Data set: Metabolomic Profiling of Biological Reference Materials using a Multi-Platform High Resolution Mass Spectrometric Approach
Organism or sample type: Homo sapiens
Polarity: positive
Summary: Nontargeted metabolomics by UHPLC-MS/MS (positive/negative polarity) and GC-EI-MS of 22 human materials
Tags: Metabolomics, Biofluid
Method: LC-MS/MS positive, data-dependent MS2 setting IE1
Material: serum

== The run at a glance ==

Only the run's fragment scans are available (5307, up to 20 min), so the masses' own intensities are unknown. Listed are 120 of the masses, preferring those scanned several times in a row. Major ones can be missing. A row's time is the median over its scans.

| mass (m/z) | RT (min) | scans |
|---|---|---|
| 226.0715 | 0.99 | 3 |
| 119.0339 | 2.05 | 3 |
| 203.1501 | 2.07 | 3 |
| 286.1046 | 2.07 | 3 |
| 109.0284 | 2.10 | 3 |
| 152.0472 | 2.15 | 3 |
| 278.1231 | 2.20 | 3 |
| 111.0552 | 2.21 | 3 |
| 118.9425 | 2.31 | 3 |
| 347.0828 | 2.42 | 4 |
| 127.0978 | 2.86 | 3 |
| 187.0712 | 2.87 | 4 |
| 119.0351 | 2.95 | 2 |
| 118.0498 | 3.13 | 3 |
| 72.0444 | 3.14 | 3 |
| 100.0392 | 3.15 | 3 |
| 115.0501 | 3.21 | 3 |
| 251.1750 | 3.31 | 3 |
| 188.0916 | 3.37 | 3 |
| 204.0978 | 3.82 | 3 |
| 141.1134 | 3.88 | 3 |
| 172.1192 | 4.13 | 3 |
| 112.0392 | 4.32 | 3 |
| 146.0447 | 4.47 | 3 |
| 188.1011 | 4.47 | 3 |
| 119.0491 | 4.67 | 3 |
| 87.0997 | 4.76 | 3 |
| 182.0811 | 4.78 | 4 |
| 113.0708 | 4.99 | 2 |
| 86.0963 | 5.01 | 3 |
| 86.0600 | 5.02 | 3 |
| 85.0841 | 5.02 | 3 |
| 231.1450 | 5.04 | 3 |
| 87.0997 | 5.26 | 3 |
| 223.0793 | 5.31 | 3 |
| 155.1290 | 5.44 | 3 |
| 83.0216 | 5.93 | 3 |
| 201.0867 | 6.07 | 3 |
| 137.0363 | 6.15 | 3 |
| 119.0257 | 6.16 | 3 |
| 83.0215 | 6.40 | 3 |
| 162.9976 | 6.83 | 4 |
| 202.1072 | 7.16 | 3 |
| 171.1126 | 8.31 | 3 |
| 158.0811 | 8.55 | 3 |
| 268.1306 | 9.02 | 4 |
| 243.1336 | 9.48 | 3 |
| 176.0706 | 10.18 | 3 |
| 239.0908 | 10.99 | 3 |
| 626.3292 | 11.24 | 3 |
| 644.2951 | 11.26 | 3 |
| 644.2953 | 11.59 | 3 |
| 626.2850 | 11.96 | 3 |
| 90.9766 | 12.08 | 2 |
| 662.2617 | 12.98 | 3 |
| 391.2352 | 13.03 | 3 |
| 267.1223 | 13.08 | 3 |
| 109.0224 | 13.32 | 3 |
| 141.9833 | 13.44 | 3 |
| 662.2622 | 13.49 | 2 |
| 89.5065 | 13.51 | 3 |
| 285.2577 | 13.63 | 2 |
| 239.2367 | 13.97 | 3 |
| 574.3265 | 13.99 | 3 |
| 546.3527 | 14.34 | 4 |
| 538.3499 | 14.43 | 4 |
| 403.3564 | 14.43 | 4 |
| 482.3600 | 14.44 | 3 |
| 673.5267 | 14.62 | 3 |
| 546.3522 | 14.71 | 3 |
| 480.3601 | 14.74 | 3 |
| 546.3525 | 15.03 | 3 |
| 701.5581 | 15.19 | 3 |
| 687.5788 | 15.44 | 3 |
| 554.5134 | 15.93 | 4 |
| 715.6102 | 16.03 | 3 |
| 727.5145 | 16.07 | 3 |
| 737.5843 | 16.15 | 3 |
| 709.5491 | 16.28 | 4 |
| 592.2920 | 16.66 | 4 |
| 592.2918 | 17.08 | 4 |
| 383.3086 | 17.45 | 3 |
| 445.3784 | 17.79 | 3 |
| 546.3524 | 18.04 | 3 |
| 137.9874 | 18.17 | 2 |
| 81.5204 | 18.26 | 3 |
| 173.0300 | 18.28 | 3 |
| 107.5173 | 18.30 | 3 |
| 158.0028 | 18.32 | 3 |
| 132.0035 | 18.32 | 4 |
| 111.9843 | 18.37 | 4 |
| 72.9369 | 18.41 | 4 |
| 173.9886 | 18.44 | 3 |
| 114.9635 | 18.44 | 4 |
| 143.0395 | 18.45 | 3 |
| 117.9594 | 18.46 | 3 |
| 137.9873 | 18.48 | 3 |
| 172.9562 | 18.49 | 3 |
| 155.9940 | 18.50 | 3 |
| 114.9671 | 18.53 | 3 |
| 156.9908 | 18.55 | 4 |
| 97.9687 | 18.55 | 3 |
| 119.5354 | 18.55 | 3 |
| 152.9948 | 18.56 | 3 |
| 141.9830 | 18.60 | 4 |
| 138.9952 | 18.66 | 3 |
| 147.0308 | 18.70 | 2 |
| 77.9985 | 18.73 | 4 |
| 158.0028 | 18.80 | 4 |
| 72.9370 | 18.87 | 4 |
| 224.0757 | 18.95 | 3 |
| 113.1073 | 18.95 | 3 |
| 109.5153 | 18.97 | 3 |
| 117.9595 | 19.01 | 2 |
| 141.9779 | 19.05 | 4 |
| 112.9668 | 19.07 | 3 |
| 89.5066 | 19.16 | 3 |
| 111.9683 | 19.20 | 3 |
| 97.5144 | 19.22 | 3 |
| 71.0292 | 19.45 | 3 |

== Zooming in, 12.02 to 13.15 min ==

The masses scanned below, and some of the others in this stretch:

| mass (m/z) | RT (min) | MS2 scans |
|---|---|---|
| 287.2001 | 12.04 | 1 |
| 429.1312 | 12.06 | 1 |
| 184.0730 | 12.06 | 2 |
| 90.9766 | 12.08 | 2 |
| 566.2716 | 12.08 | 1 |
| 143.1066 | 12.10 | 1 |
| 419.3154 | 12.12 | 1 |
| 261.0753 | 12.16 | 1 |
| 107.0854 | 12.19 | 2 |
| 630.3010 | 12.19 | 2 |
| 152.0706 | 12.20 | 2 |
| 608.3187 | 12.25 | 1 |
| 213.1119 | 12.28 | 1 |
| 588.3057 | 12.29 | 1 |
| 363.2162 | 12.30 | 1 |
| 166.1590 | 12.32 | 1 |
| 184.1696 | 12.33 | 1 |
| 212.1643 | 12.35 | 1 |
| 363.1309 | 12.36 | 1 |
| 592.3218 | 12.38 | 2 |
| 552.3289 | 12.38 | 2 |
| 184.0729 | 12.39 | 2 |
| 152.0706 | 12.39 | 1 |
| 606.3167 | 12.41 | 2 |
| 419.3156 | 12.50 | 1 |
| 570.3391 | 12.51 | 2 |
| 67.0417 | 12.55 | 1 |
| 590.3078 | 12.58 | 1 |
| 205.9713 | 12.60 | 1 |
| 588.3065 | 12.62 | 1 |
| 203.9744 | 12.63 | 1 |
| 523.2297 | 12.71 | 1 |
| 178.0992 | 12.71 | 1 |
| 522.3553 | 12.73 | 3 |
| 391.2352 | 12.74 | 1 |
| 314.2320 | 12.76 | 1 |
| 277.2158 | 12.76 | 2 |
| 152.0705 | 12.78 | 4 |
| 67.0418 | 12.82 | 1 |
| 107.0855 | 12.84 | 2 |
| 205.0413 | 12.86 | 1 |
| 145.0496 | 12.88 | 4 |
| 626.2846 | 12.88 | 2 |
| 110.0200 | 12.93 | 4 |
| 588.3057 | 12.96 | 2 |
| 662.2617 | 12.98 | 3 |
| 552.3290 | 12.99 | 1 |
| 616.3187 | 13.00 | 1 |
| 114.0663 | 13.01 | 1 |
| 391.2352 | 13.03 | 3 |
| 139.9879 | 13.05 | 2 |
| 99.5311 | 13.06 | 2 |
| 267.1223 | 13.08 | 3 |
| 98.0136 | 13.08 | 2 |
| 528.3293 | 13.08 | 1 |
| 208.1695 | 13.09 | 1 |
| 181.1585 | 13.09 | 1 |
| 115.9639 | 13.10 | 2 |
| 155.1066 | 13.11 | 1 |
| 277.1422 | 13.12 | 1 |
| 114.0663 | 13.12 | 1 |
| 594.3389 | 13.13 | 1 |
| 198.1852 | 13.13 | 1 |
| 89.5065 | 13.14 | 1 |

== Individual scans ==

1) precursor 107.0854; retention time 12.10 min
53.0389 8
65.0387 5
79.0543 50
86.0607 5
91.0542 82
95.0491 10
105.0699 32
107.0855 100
Composition C8H11+; not identified further.
Peak formulas, by exact mass: m/z 53.0389 C4H5+ (loss of C4H6); m/z 65.0387 C5H5+ (loss of C3H6); m/z 79.0543 C6H7+ (loss of C2H4); m/z 91.0542 C7H7+ (loss of CH4); m/z 107.0855 precursor

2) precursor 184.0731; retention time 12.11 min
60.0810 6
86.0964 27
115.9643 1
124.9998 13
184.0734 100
C5H15NO4P, seen as [M]+; assigned to Phosphocholine, C[N+](C)(C)CCOP(=O)([O-])O.
Chance of each structure for C5H14NO4P [M]+: Phosphocholine, C[N+](C)(C)CCOP(=O)([O-])O 95%; none of these 5%
Peak formulas, by exact mass: m/z 60.0810 C3H10N+ protonated trimethylamine; m/z 86.0964 C5H12N+ (loss of H3PO4); m/z 124.9998 C2H6O4P+ (loss of C3H9N); m/z 184.0734 precursor

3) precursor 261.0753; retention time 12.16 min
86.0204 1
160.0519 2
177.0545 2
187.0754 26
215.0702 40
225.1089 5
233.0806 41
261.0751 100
Composition C14H13O5+; not identified further.
Peak formulas, by exact mass: m/z 177.0545 C10H9O3+ (loss of C4H4O2); m/z 187.0754 C12H11O2+ (loss of C2H2O3); m/z 215.0702 C13H11O3+ (loss of CH2O2); m/z 233.0806 C13H13O4+ (loss of CO); m/z 261.0751 precursor

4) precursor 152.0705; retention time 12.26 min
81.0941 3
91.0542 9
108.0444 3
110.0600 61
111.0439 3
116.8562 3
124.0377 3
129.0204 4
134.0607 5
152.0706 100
Composition C8H10NO2+; not identified further.
Peak formulas, by exact mass: m/z 91.0542 C7H7+ (loss of CH3NO2); m/z 108.0444 C6H6NO+ (loss of C2H4O); m/z 110.0600 C6H8NO+ (loss of C2H2O); m/z 111.0439 C6H7O2+ (loss of C2H3N); m/z 134.0607 C8H8NO+ (loss of H2O); m/z 152.0706 precursor

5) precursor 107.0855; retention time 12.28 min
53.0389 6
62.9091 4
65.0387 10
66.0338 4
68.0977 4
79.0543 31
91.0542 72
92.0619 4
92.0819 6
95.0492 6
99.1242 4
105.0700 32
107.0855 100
Composition C8H11+; not identified further.
Peak formulas, by exact mass: m/z 53.0389 C4H5+ (loss of C4H6); m/z 65.0387 C5H5+ (loss of C3H6); m/z 79.0543 C6H7+ (loss of C2H4); m/z 91.0542 C7H7+ (loss of CH4); m/z 107.0855 precursor

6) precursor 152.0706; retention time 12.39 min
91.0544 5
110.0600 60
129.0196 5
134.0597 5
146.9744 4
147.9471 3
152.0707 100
Composition C8H10NO2+; not identified further.
Peak formulas, by exact mass: m/z 91.0544 C7H7+ (loss of CH3NO2); m/z 110.0600 C6H8NO+ (loss of C2H2O); m/z 134.0597 C8H8NO+ (loss of H2O); m/z 152.0707 precursor

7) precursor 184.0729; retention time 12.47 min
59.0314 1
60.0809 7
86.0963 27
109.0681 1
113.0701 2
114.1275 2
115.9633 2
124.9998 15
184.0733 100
Composition C5H15NO4P+; not identified further. May be an in-source fragment.
Peak formulas, by exact mass: m/z 60.0809 C3H10N+ (loss of C2H5O4P); m/z 86.0963 C5H12N+ (loss of H3PO4); m/z 124.9998 C2H6O4P+ (loss of C3H9N); m/z 184.0733 precursor

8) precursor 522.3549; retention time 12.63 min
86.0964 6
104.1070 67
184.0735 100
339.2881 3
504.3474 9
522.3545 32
LPC 18:1, C26H52NO7P, [M+H]+; lysophosphatidylcholine by its class-specific fragments.
Peak formulas, by exact mass: m/z 86.0964 C5H12N+; m/z 104.1070 C5H14NO+; m/z 184.0735 C5H15NO4P+; m/z 522.3545 precursor

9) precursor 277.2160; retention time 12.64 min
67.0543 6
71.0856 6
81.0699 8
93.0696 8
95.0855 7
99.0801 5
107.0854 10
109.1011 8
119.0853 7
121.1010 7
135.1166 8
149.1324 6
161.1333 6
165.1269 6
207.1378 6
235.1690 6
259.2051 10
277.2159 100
[M+H]+ of C18H28O2. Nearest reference: FA 18:4; the fit is partial. The chain is known only by its carbons and double bonds.
Peak formulas, by exact mass: m/z 81.0699 C6H9+ (loss of C12H20O2); m/z 93.0696 C7H9+ (loss of C11H20O2); m/z 95.0855 C7H11+ (loss of C11H18O2); m/z 99.0801 C6H11O+ (loss of C12H18O); m/z 107.0854 C8H11+ (loss of C10H18O2); m/z 109.1011 C8H13+ (loss of C10H16O2); m/z 119.0853 C9H11+ (loss of C9H18O2); m/z 121.1010 C9H13+ (loss of C9H16O2); m/z 135.1166 C10H15+ (loss of C8H14O2); m/z 149.1324 C11H17+ (loss of C7H12O2); m/z 161.1333 C12H17+ (loss of C6H12O2); m/z 207.1378 C13H19O2+ (loss of C5H10); m/z 235.1690 C15H23O2+ (loss of C3H6); m/z 259.2051 C18H27O+ (loss of H2O); m/z 277.2159 precursor

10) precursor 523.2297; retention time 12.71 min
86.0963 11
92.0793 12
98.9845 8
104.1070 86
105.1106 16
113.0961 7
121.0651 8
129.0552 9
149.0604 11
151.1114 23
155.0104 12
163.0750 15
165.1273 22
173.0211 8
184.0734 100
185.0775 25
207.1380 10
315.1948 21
Fragments with one fitting formula: 165.1273 C11H17O+, 151.1114 C10H15O+, 121.0651 C8H9O+, 113.0961 C7H13O+, 104.1070 C5H14NO+, 86.0963 C5H12N+. Often a marker: 104.1070 (choline); isomers are possible.

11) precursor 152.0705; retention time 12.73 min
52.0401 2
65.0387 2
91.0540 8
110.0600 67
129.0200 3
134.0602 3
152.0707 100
Composition C8H10NO2+; not identified further.
Peak formulas, by exact mass: m/z 91.0540 C7H7+ (loss of CH3NO2); m/z 110.0600 C6H8NO+ (loss of C2H2O); m/z 134.0602 C8H8NO+ (loss of H2O); m/z 152.0707 precursor

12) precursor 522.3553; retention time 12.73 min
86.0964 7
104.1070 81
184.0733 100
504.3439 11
Lipid: LPC 18:1 (C26H52NO7P, [M+H]+). Double-bond position and branching are not determined.
Peak formulas, by exact mass: m/z 86.0964 C5H12N+; m/z 104.1070 C5H14NO+; m/z 184.0733 C5H15NO4P+; m/z 504.3439 C26H51NO6P+ (loss of H2O)

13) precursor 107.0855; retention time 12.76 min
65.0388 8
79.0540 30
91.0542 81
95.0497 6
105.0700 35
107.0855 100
Composition C8H11+; not identified further. May be an in-source fragment.
Peak formulas, by exact mass: m/z 65.0388 C5H5+ (loss of C3H6); m/z 79.0540 C6H7+ (loss of C2H4); m/z 91.0542 C7H7+ (loss of CH4); m/z 107.0855 precursor

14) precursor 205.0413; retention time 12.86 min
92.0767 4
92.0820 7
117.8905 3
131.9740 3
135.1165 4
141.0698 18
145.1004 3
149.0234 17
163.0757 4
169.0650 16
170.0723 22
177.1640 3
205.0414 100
Best ion formula, uncertain: C12H10ClO+. The call may need more than this one scan.
Peak formulas, by exact mass: m/z 141.0698 C11H9+ (loss of CHClO); m/z 169.0650 C12H9O+ (loss of HCl); m/z 170.0723 C12H10O+•; m/z 205.0414 precursor

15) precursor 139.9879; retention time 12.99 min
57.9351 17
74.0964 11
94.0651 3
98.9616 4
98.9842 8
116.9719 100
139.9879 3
Reads as inorganic or metal-containing ion.

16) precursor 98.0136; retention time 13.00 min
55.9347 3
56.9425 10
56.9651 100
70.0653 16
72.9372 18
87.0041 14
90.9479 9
Reads as inorganic or metal-containing ion.

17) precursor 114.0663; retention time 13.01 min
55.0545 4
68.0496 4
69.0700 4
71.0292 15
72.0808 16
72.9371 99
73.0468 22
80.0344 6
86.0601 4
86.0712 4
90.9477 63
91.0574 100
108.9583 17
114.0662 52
Best ion formula, uncertain: C4H8N3O+. The call may need more than this one scan. Much of the strong signal is not assigned to this ion.

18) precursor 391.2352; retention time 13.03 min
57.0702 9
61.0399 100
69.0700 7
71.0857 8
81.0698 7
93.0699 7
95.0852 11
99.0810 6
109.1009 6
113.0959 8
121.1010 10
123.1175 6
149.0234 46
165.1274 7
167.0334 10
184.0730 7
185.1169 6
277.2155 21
Fragments with one fitting formula: 165.1274 C11H17O+, 121.1010 C9H13+, 113.0959 C7H13O+, 109.1009 C8H13+, 95.0852 C7H11+, 93.0699 C7H9+, 81.0698 C6H9+, 71.0857 C5H11+, 69.0700 C5H9+, 57.0702 C4H9+.

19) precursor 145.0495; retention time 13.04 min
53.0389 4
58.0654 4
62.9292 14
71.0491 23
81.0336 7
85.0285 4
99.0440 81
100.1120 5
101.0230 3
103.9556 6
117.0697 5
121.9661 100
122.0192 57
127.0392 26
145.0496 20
Composition C6H9O4+; not identified further. Much of the strong signal is not assigned to this ion.

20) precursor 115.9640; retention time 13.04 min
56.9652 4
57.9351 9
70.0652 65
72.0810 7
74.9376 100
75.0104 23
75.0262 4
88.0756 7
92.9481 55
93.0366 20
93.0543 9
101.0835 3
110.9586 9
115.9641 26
Reads as inorganic or metal-containing ion.

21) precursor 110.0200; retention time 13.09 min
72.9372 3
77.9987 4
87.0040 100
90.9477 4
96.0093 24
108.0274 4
Reads as inorganic or metal-containing ion.

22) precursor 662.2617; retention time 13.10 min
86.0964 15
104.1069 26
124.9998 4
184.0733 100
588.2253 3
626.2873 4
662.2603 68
Fragments with one fitting formula: 104.1069 C5H14NO+, 86.0964 C5H12N+. Often a marker: 104.1069 (choline); isomers are possible.

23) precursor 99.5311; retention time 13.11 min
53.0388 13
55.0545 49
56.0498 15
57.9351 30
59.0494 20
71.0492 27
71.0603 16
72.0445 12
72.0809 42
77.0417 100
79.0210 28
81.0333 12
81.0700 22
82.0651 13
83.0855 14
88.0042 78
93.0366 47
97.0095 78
Not annotated.

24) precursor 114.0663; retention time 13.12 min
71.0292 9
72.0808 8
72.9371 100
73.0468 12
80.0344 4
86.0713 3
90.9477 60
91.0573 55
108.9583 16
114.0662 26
Best ion formula, uncertain: C4H8N3O+. The call may need more than this one scan. Much of the strong signal is not assigned to this ion.

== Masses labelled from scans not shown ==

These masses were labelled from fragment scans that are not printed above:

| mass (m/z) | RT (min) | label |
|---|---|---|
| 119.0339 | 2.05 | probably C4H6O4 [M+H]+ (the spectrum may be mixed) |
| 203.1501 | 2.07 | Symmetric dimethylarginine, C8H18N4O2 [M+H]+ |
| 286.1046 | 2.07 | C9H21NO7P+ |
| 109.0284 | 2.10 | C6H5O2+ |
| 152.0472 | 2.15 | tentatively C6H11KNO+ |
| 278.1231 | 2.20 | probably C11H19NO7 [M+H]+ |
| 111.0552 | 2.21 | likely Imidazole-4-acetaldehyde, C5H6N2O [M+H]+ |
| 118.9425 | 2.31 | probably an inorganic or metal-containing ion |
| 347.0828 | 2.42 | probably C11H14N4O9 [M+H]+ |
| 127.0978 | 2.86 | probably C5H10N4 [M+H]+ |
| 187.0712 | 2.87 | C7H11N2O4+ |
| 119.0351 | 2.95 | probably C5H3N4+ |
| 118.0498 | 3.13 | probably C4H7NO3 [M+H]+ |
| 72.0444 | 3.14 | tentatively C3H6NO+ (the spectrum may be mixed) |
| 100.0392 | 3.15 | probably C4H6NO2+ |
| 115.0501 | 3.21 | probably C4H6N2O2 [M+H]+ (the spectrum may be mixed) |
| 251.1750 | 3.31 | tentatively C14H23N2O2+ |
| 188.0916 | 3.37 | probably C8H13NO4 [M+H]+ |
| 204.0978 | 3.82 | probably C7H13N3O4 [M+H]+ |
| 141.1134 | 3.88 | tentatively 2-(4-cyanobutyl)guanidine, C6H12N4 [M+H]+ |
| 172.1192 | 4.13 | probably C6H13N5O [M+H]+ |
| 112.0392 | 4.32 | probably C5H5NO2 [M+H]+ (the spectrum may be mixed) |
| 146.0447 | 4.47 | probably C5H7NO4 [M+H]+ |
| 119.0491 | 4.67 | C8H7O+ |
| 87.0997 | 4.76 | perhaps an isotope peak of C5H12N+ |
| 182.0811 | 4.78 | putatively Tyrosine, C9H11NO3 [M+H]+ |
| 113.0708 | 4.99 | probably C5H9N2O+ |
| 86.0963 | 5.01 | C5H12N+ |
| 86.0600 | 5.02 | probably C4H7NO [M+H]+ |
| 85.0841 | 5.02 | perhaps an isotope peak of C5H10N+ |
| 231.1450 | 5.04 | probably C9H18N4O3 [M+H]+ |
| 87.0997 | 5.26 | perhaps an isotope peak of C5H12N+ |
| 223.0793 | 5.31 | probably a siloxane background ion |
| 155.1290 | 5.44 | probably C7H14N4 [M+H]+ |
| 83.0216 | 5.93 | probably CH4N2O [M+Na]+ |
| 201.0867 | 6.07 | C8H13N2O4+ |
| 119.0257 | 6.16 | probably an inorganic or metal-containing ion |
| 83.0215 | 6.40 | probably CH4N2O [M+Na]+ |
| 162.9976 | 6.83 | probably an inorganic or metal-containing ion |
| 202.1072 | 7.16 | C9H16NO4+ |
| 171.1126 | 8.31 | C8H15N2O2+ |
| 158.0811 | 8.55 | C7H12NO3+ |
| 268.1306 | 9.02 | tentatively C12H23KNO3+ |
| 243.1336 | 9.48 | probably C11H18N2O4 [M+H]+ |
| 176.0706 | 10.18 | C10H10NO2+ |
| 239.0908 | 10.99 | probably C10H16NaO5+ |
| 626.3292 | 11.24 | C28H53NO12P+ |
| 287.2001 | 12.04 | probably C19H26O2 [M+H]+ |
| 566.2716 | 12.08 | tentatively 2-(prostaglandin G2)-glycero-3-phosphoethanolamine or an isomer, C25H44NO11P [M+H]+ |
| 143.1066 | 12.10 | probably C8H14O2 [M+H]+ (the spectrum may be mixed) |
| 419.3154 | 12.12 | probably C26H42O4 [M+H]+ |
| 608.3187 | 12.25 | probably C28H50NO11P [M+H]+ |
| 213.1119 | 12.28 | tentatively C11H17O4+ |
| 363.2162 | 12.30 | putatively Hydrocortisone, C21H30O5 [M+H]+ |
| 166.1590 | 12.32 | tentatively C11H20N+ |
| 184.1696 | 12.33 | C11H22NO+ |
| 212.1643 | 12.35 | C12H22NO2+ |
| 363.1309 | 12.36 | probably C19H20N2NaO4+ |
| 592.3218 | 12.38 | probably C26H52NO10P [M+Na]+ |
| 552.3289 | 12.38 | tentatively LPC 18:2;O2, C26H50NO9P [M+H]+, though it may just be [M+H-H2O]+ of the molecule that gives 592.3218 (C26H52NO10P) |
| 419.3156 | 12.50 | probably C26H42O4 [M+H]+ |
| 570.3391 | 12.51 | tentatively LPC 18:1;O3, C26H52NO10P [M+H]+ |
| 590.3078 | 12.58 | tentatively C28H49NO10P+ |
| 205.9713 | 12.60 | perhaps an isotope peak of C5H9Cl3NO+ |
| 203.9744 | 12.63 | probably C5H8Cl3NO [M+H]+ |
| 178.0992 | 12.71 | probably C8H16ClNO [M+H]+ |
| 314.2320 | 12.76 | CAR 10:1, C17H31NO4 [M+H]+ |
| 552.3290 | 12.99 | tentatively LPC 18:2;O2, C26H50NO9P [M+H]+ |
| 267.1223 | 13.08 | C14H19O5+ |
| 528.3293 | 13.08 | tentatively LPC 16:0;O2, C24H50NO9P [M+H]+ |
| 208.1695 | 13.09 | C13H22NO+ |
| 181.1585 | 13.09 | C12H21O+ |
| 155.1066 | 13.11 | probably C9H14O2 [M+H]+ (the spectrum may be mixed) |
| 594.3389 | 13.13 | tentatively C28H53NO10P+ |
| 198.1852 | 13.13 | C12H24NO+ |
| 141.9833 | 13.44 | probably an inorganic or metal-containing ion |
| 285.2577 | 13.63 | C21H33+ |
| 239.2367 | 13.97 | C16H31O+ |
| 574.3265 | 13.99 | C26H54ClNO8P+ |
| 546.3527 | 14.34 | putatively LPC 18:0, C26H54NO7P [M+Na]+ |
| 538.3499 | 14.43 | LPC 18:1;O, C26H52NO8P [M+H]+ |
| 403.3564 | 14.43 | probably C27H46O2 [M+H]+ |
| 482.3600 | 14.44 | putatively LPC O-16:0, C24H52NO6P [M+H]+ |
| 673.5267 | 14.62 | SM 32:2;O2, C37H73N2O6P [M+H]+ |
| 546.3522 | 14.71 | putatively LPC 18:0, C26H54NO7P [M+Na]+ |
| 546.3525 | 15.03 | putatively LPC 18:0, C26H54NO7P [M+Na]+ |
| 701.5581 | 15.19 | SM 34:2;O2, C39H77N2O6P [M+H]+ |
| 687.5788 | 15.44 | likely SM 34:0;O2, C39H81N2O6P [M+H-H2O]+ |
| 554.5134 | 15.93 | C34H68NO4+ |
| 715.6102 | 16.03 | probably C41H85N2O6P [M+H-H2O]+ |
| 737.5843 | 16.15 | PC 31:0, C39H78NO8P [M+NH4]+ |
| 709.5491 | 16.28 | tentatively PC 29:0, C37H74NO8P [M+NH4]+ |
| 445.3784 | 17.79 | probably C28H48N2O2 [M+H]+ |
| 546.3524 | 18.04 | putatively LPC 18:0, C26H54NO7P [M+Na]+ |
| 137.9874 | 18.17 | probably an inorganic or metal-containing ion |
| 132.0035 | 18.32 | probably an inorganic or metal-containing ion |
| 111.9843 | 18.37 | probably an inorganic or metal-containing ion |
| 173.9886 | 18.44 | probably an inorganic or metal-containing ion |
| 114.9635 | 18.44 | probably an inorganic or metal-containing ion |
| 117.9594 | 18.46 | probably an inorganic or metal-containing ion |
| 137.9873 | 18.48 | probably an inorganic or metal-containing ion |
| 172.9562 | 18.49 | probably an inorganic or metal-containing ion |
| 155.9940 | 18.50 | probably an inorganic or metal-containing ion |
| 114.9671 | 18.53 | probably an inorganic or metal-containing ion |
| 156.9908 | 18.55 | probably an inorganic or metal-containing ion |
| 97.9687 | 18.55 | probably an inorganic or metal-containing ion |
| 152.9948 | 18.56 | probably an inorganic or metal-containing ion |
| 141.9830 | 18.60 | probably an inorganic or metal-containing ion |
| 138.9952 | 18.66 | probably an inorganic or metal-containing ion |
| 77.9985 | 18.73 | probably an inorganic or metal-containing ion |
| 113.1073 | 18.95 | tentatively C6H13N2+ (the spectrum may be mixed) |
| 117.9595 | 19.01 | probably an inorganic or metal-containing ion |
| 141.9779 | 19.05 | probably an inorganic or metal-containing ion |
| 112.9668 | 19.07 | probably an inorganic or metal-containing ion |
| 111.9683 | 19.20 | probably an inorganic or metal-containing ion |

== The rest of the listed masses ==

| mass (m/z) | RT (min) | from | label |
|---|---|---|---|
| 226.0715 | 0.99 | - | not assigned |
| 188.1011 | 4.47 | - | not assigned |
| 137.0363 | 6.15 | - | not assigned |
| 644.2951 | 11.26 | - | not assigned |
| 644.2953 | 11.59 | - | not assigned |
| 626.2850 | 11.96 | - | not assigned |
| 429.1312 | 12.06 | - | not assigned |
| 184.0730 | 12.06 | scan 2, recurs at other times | Phosphocholine, C5H15NO4P [M]+ (perhaps background, or a peak's tail) |
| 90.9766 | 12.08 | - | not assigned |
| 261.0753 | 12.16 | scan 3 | C14H13O5+ |
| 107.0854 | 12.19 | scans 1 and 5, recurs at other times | C8H11+ (perhaps background, or a peak's tail) |
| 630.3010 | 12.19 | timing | probably [M+Na]+ of the molecule that gives 608.3187 (C28H50NO11P) |
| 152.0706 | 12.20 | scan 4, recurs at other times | C8H10NO2+ (perhaps background, or a peak's tail) |
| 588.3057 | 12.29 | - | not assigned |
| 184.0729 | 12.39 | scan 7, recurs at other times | C5H15NO4P+ (perhaps background, or a peak's tail) |
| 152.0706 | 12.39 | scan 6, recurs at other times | C8H10NO2+ (perhaps background, or a peak's tail) |
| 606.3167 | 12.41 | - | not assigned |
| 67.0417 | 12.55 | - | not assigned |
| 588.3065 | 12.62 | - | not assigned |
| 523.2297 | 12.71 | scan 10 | not assigned |
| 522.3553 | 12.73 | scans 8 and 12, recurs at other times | LPC 18:1, C26H52NO7P [M+H]+ (perhaps background, or a peak's tail) |
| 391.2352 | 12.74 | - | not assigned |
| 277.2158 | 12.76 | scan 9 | tentatively FA 18:4 or an isomer, C18H28O2 [M+H]+ |
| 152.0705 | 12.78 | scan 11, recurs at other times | C8H10NO2+ (perhaps background, or a peak's tail) |
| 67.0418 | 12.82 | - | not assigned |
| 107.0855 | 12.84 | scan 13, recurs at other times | C8H11+ (perhaps background, or a peak's tail) |
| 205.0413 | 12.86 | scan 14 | tentatively C12H10ClO+ |
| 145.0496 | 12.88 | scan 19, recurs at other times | probably C6H9O4+ (the spectrum may be mixed) (perhaps background, or a peak's tail) |
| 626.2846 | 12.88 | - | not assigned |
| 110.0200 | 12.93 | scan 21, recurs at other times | probably an inorganic or metal-containing ion (perhaps background, or a peak's tail) |
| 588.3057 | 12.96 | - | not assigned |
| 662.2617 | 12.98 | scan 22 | not assigned |
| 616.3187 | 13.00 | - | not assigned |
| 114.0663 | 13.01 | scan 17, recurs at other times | tentatively C4H8N3O+ (the spectrum may be mixed) (perhaps background, or a peak's tail) |
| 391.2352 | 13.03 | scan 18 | not assigned |
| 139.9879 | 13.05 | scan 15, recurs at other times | probably an inorganic or metal-containing ion (perhaps background, or a peak's tail) |
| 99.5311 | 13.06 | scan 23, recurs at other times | not assigned (perhaps background, or a peak's tail) |
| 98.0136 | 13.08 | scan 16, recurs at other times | probably an inorganic or metal-containing ion (perhaps background, or a peak's tail) |
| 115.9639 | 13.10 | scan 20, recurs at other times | probably an inorganic or metal-containing ion (perhaps background, or a peak's tail) |
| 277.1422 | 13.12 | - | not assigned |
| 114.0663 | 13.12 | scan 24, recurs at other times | tentatively C4H8N3O+ (the spectrum may be mixed) (perhaps background, or a peak's tail) |
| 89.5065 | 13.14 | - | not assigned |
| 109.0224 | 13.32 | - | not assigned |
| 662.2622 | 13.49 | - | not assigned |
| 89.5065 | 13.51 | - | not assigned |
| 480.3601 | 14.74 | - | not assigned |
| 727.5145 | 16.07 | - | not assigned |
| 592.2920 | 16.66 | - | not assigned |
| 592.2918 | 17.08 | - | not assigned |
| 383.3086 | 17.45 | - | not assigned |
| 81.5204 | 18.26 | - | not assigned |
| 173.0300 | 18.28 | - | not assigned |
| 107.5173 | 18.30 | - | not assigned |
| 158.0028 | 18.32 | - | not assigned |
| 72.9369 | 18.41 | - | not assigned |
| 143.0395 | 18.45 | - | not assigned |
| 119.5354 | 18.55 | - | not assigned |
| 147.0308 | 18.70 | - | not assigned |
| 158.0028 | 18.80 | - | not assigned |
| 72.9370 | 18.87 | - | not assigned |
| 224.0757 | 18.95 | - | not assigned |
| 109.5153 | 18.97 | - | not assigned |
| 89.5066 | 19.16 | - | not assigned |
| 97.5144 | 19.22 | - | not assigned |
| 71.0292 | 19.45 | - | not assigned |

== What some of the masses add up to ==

- At 12.25 min, 2 masses probably come from one molecule, C28H50NO11P: 608.3187 [M+H]+ and 630.3010 [M+Na]+.